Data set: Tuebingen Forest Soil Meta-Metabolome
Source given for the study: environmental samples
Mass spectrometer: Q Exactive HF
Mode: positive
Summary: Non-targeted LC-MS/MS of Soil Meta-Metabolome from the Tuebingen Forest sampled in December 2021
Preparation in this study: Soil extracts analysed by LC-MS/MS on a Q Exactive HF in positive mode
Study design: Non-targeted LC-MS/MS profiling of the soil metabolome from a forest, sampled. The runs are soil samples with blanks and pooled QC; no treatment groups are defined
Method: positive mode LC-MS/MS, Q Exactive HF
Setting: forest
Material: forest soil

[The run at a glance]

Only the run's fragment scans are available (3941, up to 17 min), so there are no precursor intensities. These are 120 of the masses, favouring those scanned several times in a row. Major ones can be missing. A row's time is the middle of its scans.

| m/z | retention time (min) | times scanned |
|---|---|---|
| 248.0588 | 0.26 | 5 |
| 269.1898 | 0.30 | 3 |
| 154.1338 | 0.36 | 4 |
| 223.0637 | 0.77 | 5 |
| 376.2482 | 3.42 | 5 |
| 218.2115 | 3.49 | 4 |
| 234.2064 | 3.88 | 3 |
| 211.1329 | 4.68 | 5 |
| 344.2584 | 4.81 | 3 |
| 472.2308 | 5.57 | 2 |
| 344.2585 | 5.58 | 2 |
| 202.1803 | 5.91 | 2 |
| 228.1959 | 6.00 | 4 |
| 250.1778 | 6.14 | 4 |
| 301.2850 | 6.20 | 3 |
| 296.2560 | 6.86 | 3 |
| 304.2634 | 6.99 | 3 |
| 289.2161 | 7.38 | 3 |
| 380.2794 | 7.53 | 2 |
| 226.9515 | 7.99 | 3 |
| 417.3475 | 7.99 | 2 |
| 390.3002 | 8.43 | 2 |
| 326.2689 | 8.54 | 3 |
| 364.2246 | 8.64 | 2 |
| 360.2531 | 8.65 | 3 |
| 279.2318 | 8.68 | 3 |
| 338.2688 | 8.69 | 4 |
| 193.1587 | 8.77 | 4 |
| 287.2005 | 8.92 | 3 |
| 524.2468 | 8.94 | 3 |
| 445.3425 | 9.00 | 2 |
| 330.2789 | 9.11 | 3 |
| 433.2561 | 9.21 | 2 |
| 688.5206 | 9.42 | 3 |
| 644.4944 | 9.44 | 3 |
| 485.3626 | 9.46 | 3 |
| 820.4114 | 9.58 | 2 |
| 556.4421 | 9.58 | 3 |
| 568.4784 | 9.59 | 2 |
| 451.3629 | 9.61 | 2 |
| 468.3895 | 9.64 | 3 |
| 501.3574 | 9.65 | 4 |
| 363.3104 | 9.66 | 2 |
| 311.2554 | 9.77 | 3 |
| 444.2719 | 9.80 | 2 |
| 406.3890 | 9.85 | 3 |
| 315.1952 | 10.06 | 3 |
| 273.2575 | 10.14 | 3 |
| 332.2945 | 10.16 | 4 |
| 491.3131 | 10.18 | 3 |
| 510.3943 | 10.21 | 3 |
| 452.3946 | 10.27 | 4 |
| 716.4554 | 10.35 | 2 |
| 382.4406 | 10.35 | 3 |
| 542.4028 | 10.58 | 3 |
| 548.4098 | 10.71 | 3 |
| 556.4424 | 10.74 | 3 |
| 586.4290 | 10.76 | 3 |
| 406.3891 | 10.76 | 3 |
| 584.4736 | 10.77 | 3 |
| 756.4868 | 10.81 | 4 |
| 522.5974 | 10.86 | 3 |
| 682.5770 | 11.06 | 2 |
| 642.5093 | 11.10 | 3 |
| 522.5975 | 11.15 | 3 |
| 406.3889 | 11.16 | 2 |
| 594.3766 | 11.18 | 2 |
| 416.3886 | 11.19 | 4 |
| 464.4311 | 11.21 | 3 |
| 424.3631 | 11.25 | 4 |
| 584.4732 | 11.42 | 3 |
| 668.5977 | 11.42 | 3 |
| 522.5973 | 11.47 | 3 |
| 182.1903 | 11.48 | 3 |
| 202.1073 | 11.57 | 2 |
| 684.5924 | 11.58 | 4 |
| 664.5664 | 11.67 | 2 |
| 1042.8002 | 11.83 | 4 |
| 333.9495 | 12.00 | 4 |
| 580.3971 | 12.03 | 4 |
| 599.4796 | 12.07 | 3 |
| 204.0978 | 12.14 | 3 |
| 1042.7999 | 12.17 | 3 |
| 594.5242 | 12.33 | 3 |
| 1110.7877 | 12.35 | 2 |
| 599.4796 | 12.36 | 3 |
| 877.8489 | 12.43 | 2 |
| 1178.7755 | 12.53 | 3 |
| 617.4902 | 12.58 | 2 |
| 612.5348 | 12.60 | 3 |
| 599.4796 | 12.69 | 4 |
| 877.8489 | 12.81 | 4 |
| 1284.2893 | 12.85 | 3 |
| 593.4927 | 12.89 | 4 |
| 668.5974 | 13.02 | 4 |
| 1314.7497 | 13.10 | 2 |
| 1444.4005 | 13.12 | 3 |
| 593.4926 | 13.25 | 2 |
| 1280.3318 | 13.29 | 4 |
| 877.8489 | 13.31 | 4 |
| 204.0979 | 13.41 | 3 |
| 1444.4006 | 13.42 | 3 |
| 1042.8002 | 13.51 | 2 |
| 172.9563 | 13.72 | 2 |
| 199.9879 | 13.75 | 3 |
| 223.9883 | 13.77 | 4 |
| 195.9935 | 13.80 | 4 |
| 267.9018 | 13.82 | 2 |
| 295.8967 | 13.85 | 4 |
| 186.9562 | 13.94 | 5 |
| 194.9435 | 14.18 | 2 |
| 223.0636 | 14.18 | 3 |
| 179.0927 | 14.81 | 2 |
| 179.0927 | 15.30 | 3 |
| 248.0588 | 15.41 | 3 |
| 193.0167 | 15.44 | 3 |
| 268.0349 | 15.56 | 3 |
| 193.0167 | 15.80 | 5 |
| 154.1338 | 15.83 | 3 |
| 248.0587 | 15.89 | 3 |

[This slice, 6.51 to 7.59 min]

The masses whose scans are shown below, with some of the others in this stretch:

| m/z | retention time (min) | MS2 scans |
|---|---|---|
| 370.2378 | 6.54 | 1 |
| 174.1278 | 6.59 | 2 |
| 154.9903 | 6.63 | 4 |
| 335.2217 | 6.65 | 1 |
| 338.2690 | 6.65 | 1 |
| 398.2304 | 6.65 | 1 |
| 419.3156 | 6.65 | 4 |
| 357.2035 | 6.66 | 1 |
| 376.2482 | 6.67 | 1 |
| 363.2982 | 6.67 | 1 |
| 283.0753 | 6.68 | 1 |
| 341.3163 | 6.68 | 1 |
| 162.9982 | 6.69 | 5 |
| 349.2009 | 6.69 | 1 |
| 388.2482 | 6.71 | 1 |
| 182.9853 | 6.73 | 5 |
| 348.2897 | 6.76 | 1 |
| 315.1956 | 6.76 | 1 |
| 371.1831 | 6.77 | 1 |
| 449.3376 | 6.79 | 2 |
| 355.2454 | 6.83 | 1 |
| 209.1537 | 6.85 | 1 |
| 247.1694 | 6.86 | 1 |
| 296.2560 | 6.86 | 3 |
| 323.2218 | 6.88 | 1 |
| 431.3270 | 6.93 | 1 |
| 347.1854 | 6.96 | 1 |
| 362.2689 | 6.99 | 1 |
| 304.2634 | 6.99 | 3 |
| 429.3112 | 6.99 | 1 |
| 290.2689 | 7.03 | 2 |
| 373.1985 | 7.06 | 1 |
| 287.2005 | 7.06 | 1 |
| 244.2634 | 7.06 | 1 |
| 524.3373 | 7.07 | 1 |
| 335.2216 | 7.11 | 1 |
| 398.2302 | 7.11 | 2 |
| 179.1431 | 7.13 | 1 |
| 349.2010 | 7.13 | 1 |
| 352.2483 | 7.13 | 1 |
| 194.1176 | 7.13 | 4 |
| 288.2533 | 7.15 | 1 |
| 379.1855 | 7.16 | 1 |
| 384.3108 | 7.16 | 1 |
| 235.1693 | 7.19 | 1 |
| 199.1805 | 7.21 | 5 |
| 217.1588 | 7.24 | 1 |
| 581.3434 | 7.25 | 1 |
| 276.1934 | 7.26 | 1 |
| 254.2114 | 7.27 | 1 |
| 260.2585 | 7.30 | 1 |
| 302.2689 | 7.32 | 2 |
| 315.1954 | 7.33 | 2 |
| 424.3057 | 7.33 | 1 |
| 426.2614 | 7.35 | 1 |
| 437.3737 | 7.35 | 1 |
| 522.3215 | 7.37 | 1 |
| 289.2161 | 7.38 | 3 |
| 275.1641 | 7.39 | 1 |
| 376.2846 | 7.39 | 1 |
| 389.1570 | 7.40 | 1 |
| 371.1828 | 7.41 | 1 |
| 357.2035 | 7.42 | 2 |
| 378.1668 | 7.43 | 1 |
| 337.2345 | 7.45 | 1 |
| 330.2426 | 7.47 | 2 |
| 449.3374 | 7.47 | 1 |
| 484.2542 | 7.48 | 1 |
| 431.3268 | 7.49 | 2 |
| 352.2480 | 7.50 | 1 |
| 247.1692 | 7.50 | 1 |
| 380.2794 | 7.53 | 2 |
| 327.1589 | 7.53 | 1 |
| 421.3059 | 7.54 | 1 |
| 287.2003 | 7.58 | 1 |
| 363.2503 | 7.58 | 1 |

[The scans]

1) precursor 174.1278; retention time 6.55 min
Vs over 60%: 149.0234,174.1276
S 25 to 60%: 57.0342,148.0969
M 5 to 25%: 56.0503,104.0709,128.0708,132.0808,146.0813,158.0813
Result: Ion formula probably C12H16N+. Some main peaks are unassigned, so the spectrum may be mixed.

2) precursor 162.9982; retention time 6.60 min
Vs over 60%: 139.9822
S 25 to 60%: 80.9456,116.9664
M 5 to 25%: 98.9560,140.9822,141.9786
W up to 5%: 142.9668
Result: Reads as inorganic or metal-containing ion. Estimated probability 0.80.

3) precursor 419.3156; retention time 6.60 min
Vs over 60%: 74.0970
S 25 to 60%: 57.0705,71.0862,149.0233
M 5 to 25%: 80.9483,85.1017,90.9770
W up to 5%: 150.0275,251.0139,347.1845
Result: The ion is C26H43O4+. Estimated probability 1.00.
Fragment ions: 149.0233 = C8H5O3+; 85.1017 = C6H13+; 71.0862 = C5H11+; 57.0705 = C4H9+

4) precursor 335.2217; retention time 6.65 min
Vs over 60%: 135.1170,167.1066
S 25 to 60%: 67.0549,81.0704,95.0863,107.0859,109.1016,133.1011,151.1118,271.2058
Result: Likely formula C20H30O4 ([M+H]+, ion C20H31O4+). Estimated probability 0.92.
Candidates for C20H30O4 [M+H]+, with the chance of each: CC1(C(=O)O)CCCC2(C)C3CCC4CC3(CCC12)CC4C(=O)O, p=0.08; CC(C)C1=CC23CCC4C(C)(C(=O)O)CCCC4(C)C2CC1OO3, p=0.04; none of these, p=0.88
Fragment ions: 271.2058 = C19H27O+; 167.1066 = C10H15O2+; 151.1118 = C10H15O+; 135.1170 = C10H15+; 133.1011 = C10H13+; 109.1016 = C8H13+; 107.0859 = C8H11+; 95.0863 = C7H11+; 81.0704 = C6H9+; 67.0549 = C5H7+

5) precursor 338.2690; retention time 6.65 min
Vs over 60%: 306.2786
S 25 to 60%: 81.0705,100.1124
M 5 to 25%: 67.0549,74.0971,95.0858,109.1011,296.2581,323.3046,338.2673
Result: The ion is C20H36NO3+. Estimated probability 0.99.
Fragment ions: 338.2673 = C20H36NO3+ (precursor); 296.2581 = C18H34NO2+; 109.1011 = C8H13+; 100.1124 = C6H14N+; 95.0858 = C7H11+; 81.0705 = C6H9+; 74.0971 = C4H12N+; 67.0549 = C5H7+

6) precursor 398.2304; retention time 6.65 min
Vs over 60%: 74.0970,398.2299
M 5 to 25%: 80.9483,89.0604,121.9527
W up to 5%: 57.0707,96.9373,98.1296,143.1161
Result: Likely formula C22H33NO4 ([M+Na]+, ion C22H33NNaO4+). A better scan would help confirm this. Estimated probability 0.81.
Fragment ions: 398.2299 = C22H33NNaO4+ (precursor); 74.0970 = C4H12N+; 57.0707 = C4H9+

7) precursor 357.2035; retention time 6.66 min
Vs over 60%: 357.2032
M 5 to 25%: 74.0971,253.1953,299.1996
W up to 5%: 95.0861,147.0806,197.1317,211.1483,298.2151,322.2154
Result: The ion is C20H30NaO4+. A better scan would help confirm this.

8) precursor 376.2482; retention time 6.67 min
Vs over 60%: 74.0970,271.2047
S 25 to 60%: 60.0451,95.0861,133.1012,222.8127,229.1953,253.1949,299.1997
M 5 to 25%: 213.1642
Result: Appears at about the same time as scan 6, and together they fit one molecule, C22H33NO4, as [M+Na]+ there and [M+H]+ here. That would make the ion C22H34NO4+.
Fragment ions: 253.1949 = C19H25+; 229.1953 = C17H25+; 213.1642 = C16H21+; 133.1012 = C10H13+; 95.0861 = C7H11+; 74.0970 = C4H12N+; 60.0451 = C2H6NO+

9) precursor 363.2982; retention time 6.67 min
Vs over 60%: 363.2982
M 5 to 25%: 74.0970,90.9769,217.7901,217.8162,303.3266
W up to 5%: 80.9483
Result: The ion is C20H40N2NaO2+. Another ion of the same compound would help confirm this.

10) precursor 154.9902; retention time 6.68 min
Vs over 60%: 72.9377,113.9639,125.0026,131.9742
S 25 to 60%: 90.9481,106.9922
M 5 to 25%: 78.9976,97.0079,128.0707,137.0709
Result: Probably not a sample metabolite as such: iron adduct ion, FeC4H7N2O+. Estimated probability 0.90.

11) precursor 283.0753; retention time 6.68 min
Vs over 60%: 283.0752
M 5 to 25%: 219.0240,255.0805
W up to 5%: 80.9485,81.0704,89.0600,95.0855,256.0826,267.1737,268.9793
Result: Losses from the precursor: CO to 255.0805. Fragments with one fitting formula: 95.0855 C7H11+, 89.0600 C4H9O2+, 81.0704 C6H9+.

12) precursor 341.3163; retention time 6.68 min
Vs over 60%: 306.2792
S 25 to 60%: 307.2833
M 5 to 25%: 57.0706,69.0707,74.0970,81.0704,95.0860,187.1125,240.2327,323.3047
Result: A weak lead: FA 18:1;O amide of ethylenediamine, C20H40N2O2, [M+H]+. Estimated probability 0.60.
Fragment ions: 306.2792 = C20H36NO+; 240.2327 = C15H30NO+; 95.0860 = C7H11+; 81.0704 = C6H9+; 74.0970 = C4H12N+; 69.0707 = C5H9+; 57.0706 = C4H9+

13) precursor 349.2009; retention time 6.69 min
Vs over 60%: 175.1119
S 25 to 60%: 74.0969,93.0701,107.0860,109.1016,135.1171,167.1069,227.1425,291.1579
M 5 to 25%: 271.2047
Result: Likely formula C20H28O5 ([M+H]+, ion C20H29O5+). Estimated probability 0.91.
Fragment ions: 227.1425 = C16H19O+; 175.1119 = C12H15O+; 167.1069 = C10H15O2+; 135.1171 = C10H15+; 109.1016 = C8H13+; 107.0860 = C8H11+; 93.0701 = C7H9+

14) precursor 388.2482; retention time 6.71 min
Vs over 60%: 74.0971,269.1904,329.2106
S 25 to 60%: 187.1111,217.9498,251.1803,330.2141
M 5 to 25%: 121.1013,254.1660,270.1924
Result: Ion formula probably C23H34NO4+. Estimated probability 0.82.
Fragment ions: 329.2106 = C21H29O3+; 269.1904 = C19H25O+; 254.1660 = C18H22O+•; 251.1803 = C19H23+; 187.1111 = C13H15O+; 121.1013 = C9H13+; 74.0971 = C4H12N+

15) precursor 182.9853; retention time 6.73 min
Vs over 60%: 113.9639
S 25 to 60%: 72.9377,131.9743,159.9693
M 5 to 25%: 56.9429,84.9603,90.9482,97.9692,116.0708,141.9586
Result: Reads as inorganic or metal-containing ion. Estimated probability 0.80.

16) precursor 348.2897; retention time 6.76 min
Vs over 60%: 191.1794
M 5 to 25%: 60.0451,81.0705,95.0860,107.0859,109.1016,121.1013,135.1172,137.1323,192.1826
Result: The ion is C22H38NO2+. Estimated probability 0.96.
Fragment ions: 191.1794 = C14H23+; 137.1323 = C10H17+; 135.1172 = C10H15+; 121.1013 = C9H13+; 109.1016 = C8H13+; 107.0859 = C8H11+; 95.0860 = C7H11+; 81.0705 = C6H9+; 60.0451 = C2H6NO+

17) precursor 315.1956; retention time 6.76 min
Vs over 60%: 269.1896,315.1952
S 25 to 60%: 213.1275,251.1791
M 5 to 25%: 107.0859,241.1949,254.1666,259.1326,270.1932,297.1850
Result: Likely formula C20H26O3 ([M+H]+, ion C20H27O3+). Estimated probability 0.71.
Fragment ions: 315.1952 = C20H27O3+ (precursor); 297.1850 = C20H25O2+; 269.1896 = C19H25O+; 259.1326 = C16H19O3+; 254.1666 = C18H22O+•; 251.1791 = C19H23+; 241.1949 = C18H25+; 213.1275 = C15H17O+; 107.0859 = C8H11+

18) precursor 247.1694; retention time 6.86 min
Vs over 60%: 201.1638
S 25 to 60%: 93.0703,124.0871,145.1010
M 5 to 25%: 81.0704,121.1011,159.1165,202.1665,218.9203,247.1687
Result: Likely formula C16H22O2 ([M+H]+, ion C16H23O2+). Estimated probability 0.84.
Fragment ions: 247.1687 = C16H23O2+ (precursor); 201.1638 = C15H21+; 159.1165 = C12H15+; 145.1010 = C11H13+; 121.1011 = C9H13+; 93.0703 = C7H9+; 81.0704 = C6H9+

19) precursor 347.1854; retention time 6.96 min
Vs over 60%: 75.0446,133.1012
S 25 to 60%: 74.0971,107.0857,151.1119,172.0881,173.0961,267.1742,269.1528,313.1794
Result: Ion formula probably C20H27O5+. Estimated probability 0.78.
Fragment ions: 267.1742 = C19H23O+; 173.0961 = C12H13O+; 172.0881 = C12H12O+•; 151.1119 = C10H15O+; 133.1012 = C10H13+; 107.0857 = C8H11+; 75.0446 = C3H7O2+

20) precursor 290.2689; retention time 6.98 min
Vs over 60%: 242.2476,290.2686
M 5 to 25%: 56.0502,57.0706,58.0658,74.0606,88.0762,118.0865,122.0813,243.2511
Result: Likely formula C16H35NO3 ([M+H]+, ion C16H36NO3+). Estimated probability 0.90.
Candidates for C16H35NO3 [M+H]+, with the chance of each: N,N-bis(2-hydroxyethyl)dodecan-1-amine oxide, CCCCCCCCCCCC[N+]([O-])(CCO)CCO, p=0.49; none of these, p=0.51
Fragment ions: 290.2686 = C16H36NO3+ (precursor); 242.2476 = C15H32NO+; 122.0813 = C4H12NO3+; 118.0865 = C5H12NO2+; 88.0762 = C4H10NO+; 74.0606 = C3H8NO+; 58.0658 = C3H8N+; 57.0706 = C4H9+; 56.0502 = C3H6N+

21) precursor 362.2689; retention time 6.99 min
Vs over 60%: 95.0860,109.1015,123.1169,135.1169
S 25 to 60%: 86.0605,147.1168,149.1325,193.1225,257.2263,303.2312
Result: Likely formula C22H35NO3 ([M+H]+, ion C22H36NO3+). Estimated probability 0.81.
Fragment ions: 303.2312 = C20H31O2+; 257.2263 = C19H29+; 193.1225 = C12H17O2+; 149.1325 = C11H17+; 147.1168 = C11H15+; 135.1169 = C10H15+; 123.1169 = C9H15+; 109.1015 = C8H13+; 95.0860 = C7H11+; 86.0605 = C4H8NO+

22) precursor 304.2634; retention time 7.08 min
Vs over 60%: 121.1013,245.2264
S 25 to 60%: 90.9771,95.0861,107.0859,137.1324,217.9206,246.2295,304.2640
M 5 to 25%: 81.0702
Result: The ion is C20H34NO+. Estimated probability 0.99.
Fragment ions: 304.2640 = C20H34NO+ (precursor); 245.2264 = C18H29+; 137.1324 = C10H17+; 121.1013 = C9H13+; 107.0859 = C8H11+; 95.0861 = C7H11+; 81.0702 = C6H9+

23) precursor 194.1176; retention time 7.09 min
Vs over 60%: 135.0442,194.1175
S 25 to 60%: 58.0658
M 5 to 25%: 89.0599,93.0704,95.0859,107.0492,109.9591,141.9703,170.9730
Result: Ion formula probably C11H16NO2+. Estimated probability 0.66.
Candidates for C11H16NO2 [M]+, with the chance of each: (3-carboxyphenyl)methyl-trimethylazanium, C[N+](C)(C)Cc1cccc(C(=O)O)c1, p=0.47; (4-carboxyphenyl)methyl-trimethylazanium, C[N+](C)(C)Cc1ccc(C(=O)O)cc1, p=0.05; none of these, p=0.48
Fragment ions: 194.1175 = C11H16NO2+ (precursor); 135.0442 = C8H7O2+; 107.0492 = C7H7O+; 95.0859 = C7H11+; 93.0704 = C7H9+; 58.0658 = C3H8N+

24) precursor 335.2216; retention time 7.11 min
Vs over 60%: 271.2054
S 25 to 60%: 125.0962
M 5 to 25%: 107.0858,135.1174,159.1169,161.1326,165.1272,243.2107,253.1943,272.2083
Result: Likely formula C20H30O4 ([M+H]+, ion C20H31O4+). Estimated probability 0.89.
Candidates for C20H30O4 [M+H]+, with the chance of each: CC(C)C1(O)C=C2C(=O)CC3C(C)(C(=O)O)CCCC3(C)C2CC1, p=0.22; 8alpha-8-Hydroxy-12-oxo-13-abieten-18-oic acid, CC(C)C1=CC2(O)CCC3C(C)(C(=O)O)CCCC3(C)C2CC1=O, p=0.08; C=CC1(C)CC(O)C2(CCC3C(C)(C(=O)O)CCCC3(C)C2=O)C1, p=0.08; CC1C(=O)C23CCC4C(C)(C(=O)O)CCCC4(C)C2(O)CCC1C3, p=0.05; CC(C)C1=CC2C(=O)CC3C(C)(C(=O)O)CCCC3(C)C2(O)CC1, p=0.04; none of these, p=0.53
Fragment ions: 271.2054 = C19H27O+; 243.2107 = C18H27+; 165.1272 = C11H17O+; 161.1326 = C12H17+; 159.1169 = C12H15+; 135.1174 = C10H15+; 125.0962 = C8H13O+; 107.0858 = C8H11+

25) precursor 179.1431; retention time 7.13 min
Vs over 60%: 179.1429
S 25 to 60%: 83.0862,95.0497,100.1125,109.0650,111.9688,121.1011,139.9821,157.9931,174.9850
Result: The ion is C12H19O+. Estimated probability 1.00.
Fragment ions: 179.1429 = C12H19O+ (precursor); 121.1011 = C9H13+; 109.0650 = C7H9O+; 95.0497 = C6H7O+; 83.0862 = C6H11+

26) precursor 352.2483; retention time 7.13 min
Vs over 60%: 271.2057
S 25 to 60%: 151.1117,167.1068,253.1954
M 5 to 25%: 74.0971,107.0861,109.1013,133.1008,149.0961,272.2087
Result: Elutes with scan 24, and the two masses fit one molecule, C20H30O4, as [M+H]+ there and [M+NH4]+ here. That would make the ion C20H34NO4+.
Fragment ions: 271.2057 = C19H27O+; 253.1954 = C19H25+; 167.1068 = C10H15O2+; 151.1117 = C10H15O+; 149.0961 = C10H13O+; 133.1008 = C10H13+; 109.1013 = C8H13+; 107.0861 = C8H11+

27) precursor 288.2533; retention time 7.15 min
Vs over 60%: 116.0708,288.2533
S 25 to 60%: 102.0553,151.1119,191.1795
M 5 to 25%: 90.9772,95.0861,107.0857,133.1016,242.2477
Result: Likely formula C16H33NO3 ([M+H]+, ion C16H34NO3+). Estimated probability 0.79.
Candidates for C16H33NO3 [M+H]+, with the chance of each: 2-(dodecylamino)-3-hydroxybutanoic acid, CCCCCCCCCCCCNC(C(=O)O)C(C)O, p=0.48; CCCCCCCCCCCCCNC(CO)C(=O)O, p=0.05; none of these, p=0.47
Fragment ions: 288.2533 = C16H34NO3+ (precursor); 242.2477 = C15H32NO+; 191.1795 = C14H23+; 151.1119 = C10H15O+; 133.1016 = C10H13+; 116.0708 = C5H10NO2+; 107.0857 = C8H11+; 102.0553 = C4H8NO2+; 95.0861 = C7H11+

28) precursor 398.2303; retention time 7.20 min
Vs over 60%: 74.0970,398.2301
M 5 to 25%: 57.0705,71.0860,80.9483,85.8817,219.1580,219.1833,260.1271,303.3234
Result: Likely formula C22H33NO4 ([M+Na]+, ion C22H33NNaO4+). A better scan would help confirm this. Estimated probability 0.81.
Fragment ions: 398.2301 = C22H33NNaO4+ (precursor); 74.0970 = C4H12N+; 71.0860 = C5H11+; 57.0705 = C4H9+

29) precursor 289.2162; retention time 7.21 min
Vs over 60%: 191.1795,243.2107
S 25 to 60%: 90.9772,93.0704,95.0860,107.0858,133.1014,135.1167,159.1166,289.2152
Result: The ion is C19H29O2+. Estimated probability 1.00.
Fragment ions: 289.2152 = C19H29O2+ (precursor); 243.2107 = C18H27+; 191.1795 = C14H23+; 159.1166 = C12H15+; 135.1167 = C10H15+; 133.1014 = C10H13+; 107.0858 = C8H11+; 95.0860 = C7H11+; 93.0704 = C7H9+

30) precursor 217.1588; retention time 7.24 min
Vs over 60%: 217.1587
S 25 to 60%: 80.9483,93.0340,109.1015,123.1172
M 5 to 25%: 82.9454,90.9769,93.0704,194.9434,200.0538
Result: Ion formula probably C15H21O+. Estimated probability 0.86.
Fragment ions: 217.1587 = C15H21O+ (precursor); 123.1172 = C9H15+; 109.1015 = C8H13+; 93.0704 = C7H9+; 93.0340 = C6H5O+

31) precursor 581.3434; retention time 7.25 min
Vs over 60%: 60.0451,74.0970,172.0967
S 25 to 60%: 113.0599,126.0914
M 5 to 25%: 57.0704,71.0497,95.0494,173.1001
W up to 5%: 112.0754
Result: Fragments with one fitting formula: 172.0967 C8H14NO3+, 126.0914 C7H12NO+, 113.0599 C6H9O2+, 95.0494 C6H7O+, 74.0970 C4H12N+.

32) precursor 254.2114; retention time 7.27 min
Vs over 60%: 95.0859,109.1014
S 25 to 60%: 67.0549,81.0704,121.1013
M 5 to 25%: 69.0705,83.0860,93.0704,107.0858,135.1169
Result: The ion is C15H28NO2+. Estimated probability 1.00.
Fragment ions: 135.1169 = C10H15+; 121.1013 = C9H13+; 109.1014 = C8H13+; 107.0858 = C8H11+; 95.0859 = C7H11+; 93.0704 = C7H9+; 83.0860 = C6H11+; 81.0704 = C6H9+; 69.0705 = C5H9+; 67.0549 = C5H7+

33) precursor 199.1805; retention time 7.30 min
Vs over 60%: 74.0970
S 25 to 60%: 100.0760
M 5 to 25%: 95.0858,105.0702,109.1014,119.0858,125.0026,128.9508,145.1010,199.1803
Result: Likely formula C11H22N2O ([M+H]+, ion C11H23N2O+). Estimated probability 0.91. Likely class: Organic carbonic acids and derivatives. A better scan would help confirm this.
Candidates for C11H22N2O [M+H]+, with the chance of each: 3-cyclohexyl-1,1-diethylurea, CCN(CC)C(=O)NC1CCCCC1, p=0.41; none of these, p=0.59
Fragment ions: 199.1803 = C11H23N2O+ (precursor); 109.1014 = C8H13+; 105.0702 = C8H9+; 100.0760 = C5H10NO+; 95.0858 = C7H11+; 74.0970 = C4H12N+

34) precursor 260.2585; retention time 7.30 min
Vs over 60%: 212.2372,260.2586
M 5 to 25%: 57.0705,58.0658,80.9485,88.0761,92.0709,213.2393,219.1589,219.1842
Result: The ion is C15H34NO2+. A better scan would help confirm this. Estimated probability 0.97.
Fragment ions: 260.2586 = C15H34NO2+ (precursor); 212.2372 = C14H30N+; 92.0709 = C3H10NO2+; 88.0761 = C4H10NO+; 58.0658 = C3H8N+; 57.0705 = C4H9+

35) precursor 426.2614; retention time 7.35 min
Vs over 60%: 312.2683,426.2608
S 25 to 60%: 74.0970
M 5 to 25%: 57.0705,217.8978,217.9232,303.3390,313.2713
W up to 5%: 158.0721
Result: Ion formula probably C24H37NNaO4+. Another ion of the same compound would help confirm this. Estimated probability 0.58.
Fragment ions: 426.2608 = C24H37NNaO4+ (precursor); 312.2683 = C22H34N+; 74.0970 = C4H12N+; 57.0705 = C4H9+

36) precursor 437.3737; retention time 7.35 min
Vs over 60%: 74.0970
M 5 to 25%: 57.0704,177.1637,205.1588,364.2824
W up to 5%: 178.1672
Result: Ion formula probably C26H49N2O3+. Another ion of the same compound would help confirm this. Estimated probability 0.89.
Fragment ions: 205.1588 = C14H21O+; 177.1637 = C13H21+; 74.0970 = C4H12N+; 57.0704 = C4H9+

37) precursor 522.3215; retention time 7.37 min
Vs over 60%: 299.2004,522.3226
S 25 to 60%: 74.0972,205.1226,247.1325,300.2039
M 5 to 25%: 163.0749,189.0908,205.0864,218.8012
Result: Ion formula probably C32H44NO5+. Another ion of the same compound would help confirm this. Estimated probability 0.64.
Fragment ions: 522.3226 = C32H44NO5+ (precursor); 299.2004 = C20H27O2+; 247.1325 = C15H19O3+; 205.1226 = C13H17O2+; 205.0864 = C12H13O3+; 189.0908 = C12H13O2+; 163.0749 = C10H11O2+; 74.0972 = C4H12N+

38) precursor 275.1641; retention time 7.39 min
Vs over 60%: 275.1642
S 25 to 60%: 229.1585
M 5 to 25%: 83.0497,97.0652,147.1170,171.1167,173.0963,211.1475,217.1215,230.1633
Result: The ion is C17H23O3+. Estimated probability 1.00.
Fragment ions: 275.1642 = C17H23O3+ (precursor); 229.1585 = C16H21O+; 211.1475 = C16H19+; 173.0963 = C12H13O+; 171.1167 = C13H15+; 147.1170 = C11H15+; 97.0652 = C6H9O+; 83.0497 = C5H7O+

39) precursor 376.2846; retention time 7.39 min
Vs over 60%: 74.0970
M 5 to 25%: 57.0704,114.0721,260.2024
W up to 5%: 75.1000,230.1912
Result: The ion is C23H38NO3+. Estimated probability 0.97.
Fragment ions: 230.1912 = C16H24N+; 74.0970 = C4H12N+; 57.0704 = C4H9+

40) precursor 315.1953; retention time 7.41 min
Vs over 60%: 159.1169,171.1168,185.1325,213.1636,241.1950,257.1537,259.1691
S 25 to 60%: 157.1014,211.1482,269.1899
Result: The ion is C20H27O3+. Estimated probability 1.00.
Fragment ions: 269.1899 = C19H25O+; 259.1691 = C17H23O2+; 257.1537 = C17H21O2+; 241.1950 = C18H25+; 213.1636 = C16H21+; 211.1482 = C16H19+; 185.1325 = C14H17+; 171.1168 = C13H15+; 159.1169 = C12H15+; 157.1014 = C12H13+

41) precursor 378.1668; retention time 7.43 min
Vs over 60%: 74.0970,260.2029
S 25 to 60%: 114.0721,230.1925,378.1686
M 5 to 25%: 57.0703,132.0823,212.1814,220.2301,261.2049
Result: Fragments with one fitting formula: 57.0703 C4H9+.

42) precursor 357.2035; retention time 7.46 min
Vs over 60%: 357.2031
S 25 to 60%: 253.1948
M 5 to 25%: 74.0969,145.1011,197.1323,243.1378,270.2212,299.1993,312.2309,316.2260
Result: Likely formula C20H30O4 ([M+Na]+, ion C20H30NaO4+). Estimated probability 0.90.
Fragment ions: 357.2031 = C20H30NaO4+ (precursor); 299.1993 = C18H28NaO2+; 253.1948 = C19H25+; 243.1378 = C16H19O2+; 197.1323 = C15H17+; 145.1011 = C11H13+

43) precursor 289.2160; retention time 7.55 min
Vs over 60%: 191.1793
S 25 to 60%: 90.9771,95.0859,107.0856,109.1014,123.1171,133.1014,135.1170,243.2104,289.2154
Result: The ion is C19H29O2+. Estimated probability 1.00.
Fragment ions: 289.2154 = C19H29O2+ (precursor); 243.2104 = C18H27+; 191.1793 = C14H23+; 135.1170 = C10H15+; 133.1014 = C10H13+; 123.1171 = C9H15+; 109.1014 = C8H13+; 107.0856 = C8H11+; 95.0859 = C7H11+

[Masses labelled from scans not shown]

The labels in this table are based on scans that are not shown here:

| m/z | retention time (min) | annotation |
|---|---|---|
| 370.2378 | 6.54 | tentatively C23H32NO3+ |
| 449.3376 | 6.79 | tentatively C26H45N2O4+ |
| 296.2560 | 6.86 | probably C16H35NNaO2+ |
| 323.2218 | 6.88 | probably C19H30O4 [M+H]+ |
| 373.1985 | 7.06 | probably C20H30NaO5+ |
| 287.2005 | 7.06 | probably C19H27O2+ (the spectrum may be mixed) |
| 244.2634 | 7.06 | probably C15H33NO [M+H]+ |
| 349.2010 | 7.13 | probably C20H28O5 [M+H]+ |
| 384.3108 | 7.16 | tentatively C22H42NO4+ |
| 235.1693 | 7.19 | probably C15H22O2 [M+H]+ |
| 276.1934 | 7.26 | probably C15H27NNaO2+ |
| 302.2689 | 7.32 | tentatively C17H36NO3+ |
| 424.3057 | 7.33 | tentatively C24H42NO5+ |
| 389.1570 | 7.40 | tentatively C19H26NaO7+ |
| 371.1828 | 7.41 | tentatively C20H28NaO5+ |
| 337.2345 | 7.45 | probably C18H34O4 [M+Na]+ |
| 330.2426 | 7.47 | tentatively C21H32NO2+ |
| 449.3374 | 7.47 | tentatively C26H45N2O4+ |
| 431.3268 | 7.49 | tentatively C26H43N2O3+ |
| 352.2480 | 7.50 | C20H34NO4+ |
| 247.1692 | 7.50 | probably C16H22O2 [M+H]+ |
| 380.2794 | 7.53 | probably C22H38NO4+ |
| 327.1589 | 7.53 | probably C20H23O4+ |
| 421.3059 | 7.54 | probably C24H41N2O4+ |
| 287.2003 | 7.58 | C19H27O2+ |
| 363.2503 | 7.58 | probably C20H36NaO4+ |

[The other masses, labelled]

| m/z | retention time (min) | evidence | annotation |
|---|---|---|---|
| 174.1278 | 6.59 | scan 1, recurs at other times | tentatively C12H16N+ (the spectrum may be mixed) (perhaps background, or a peak's tail) |
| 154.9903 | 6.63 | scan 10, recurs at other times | probably an iron adduct ion (perhaps background, or a peak's tail) |
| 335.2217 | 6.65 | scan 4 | probably C20H30O4 [M+H]+ |
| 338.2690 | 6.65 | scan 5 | C20H36NO3+ |
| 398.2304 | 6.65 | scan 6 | probably C22H33NO4 [M+Na]+ |
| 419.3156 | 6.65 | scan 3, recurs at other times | C26H43O4+ (perhaps background, or a peak's tail) |
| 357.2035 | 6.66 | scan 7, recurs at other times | probably C20H30NaO4+ (perhaps background, or a peak's tail) |
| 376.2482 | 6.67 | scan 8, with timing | probably [M+H]+ of the molecule that gives 398.2304 (C22H33NO4) |
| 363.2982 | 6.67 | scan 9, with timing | probably [M+Na]+ of the molecule that gives 341.3163 (tentatively FA 18:1;O amide of ethylenediamine) |
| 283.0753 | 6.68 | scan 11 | not assigned |
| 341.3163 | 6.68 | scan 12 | tentatively FA 18:1;O amide of ethylenediamine, C20H40N2O2 [M+H]+ |
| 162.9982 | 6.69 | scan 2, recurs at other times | probably an inorganic or metal-containing ion (perhaps background, or a peak's tail) |
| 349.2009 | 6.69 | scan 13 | probably C20H28O5 [M+H]+ |
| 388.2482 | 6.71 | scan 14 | tentatively C23H34NO4+ |
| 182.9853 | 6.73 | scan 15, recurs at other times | probably an inorganic or metal-containing ion (perhaps background, or a peak's tail) |
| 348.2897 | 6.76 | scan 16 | C22H38NO2+ |
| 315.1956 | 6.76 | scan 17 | probably C20H26O3 [M+H]+ |
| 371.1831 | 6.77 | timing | probably [M+Na]+ of the molecule that gives 349.2009 (C20H28O5) |
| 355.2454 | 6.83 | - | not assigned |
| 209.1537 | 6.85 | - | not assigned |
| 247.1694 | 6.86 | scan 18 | probably C16H22O2 [M+H]+ |
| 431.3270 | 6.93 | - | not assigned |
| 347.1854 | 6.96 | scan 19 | tentatively C20H27O5+ |
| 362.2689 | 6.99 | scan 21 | probably C22H35NO3 [M+H]+ |
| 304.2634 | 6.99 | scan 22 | C20H34NO+ |
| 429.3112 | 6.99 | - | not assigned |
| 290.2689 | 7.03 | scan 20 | probably C16H35NO3 [M+H]+ |
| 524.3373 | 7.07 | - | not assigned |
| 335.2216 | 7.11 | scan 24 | probably C20H30O4 [M+H]+ |
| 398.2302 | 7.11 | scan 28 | probably C22H33NO4 [M+Na]+ |
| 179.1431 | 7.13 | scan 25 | C12H19O+ |
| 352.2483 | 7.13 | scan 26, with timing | probably [M+NH4]+ of the molecule that gives 335.2216 (C20H30O4) |
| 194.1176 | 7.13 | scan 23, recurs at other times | tentatively C11H16NO2+ (perhaps background, or a peak's tail) |
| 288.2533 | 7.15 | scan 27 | probably C16H33NO3 [M+H]+ |
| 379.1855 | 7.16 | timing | probably [M+2Na-H]+ of the molecule that gives 335.2216 (C20H30O4) |
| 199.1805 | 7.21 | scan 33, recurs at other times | probably C11H22N2O [M+H]+ (perhaps background, or a peak's tail) |
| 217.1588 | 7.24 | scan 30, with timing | probably [M+H-H2O]+ of the molecule that gives 235.1693 (C15H22O2) |
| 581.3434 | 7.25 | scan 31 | not assigned |
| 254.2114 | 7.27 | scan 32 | C15H28NO2+ |
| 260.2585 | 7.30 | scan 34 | probably C15H34NO2+ |
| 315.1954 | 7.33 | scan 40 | C20H27O3+ |
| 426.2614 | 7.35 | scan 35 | tentatively C24H37NNaO4+ |
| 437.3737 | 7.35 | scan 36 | tentatively C26H49N2O3+ |
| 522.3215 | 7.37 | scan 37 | tentatively C32H44NO5+ |
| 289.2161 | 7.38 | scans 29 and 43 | C19H29O2+ |
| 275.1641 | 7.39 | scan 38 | C17H23O3+ |
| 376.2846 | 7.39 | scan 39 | C23H38NO3+ |
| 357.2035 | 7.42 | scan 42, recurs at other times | probably C20H30O4 [M+Na]+ (perhaps background, or a peak's tail) |
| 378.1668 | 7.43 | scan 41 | not assigned |
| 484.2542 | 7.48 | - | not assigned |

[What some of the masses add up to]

- At 6.65 min, 2 masses probably come from one molecule, C22H33NO4: 398.2304 [M+Na]+ and 376.2482 [M+H]+.
- At 6.68 min, 2 masses probably come from one molecule, tentatively FA 18:1;O amide of ethylenediamine (C20H40N2O2): 341.3163 [M+H]+ and 363.2982 [M+Na]+.
- At 6.69 min, 2 masses probably come from one molecule, C20H28O5: 349.2009 [M+H]+ and 371.1831 [M+Na]+.
- At 7.11 min, 3 masses probably come from one molecule, C20H30O4: 335.2216 [M+H]+, 352.2483 [M+NH4]+ and 379.1855 [M+2Na-H]+.
- At 7.19 min, 2 masses probably come from one molecule, C15H22O2: 235.1693 [M+H]+ and 217.1588 [M+H-H2O]+.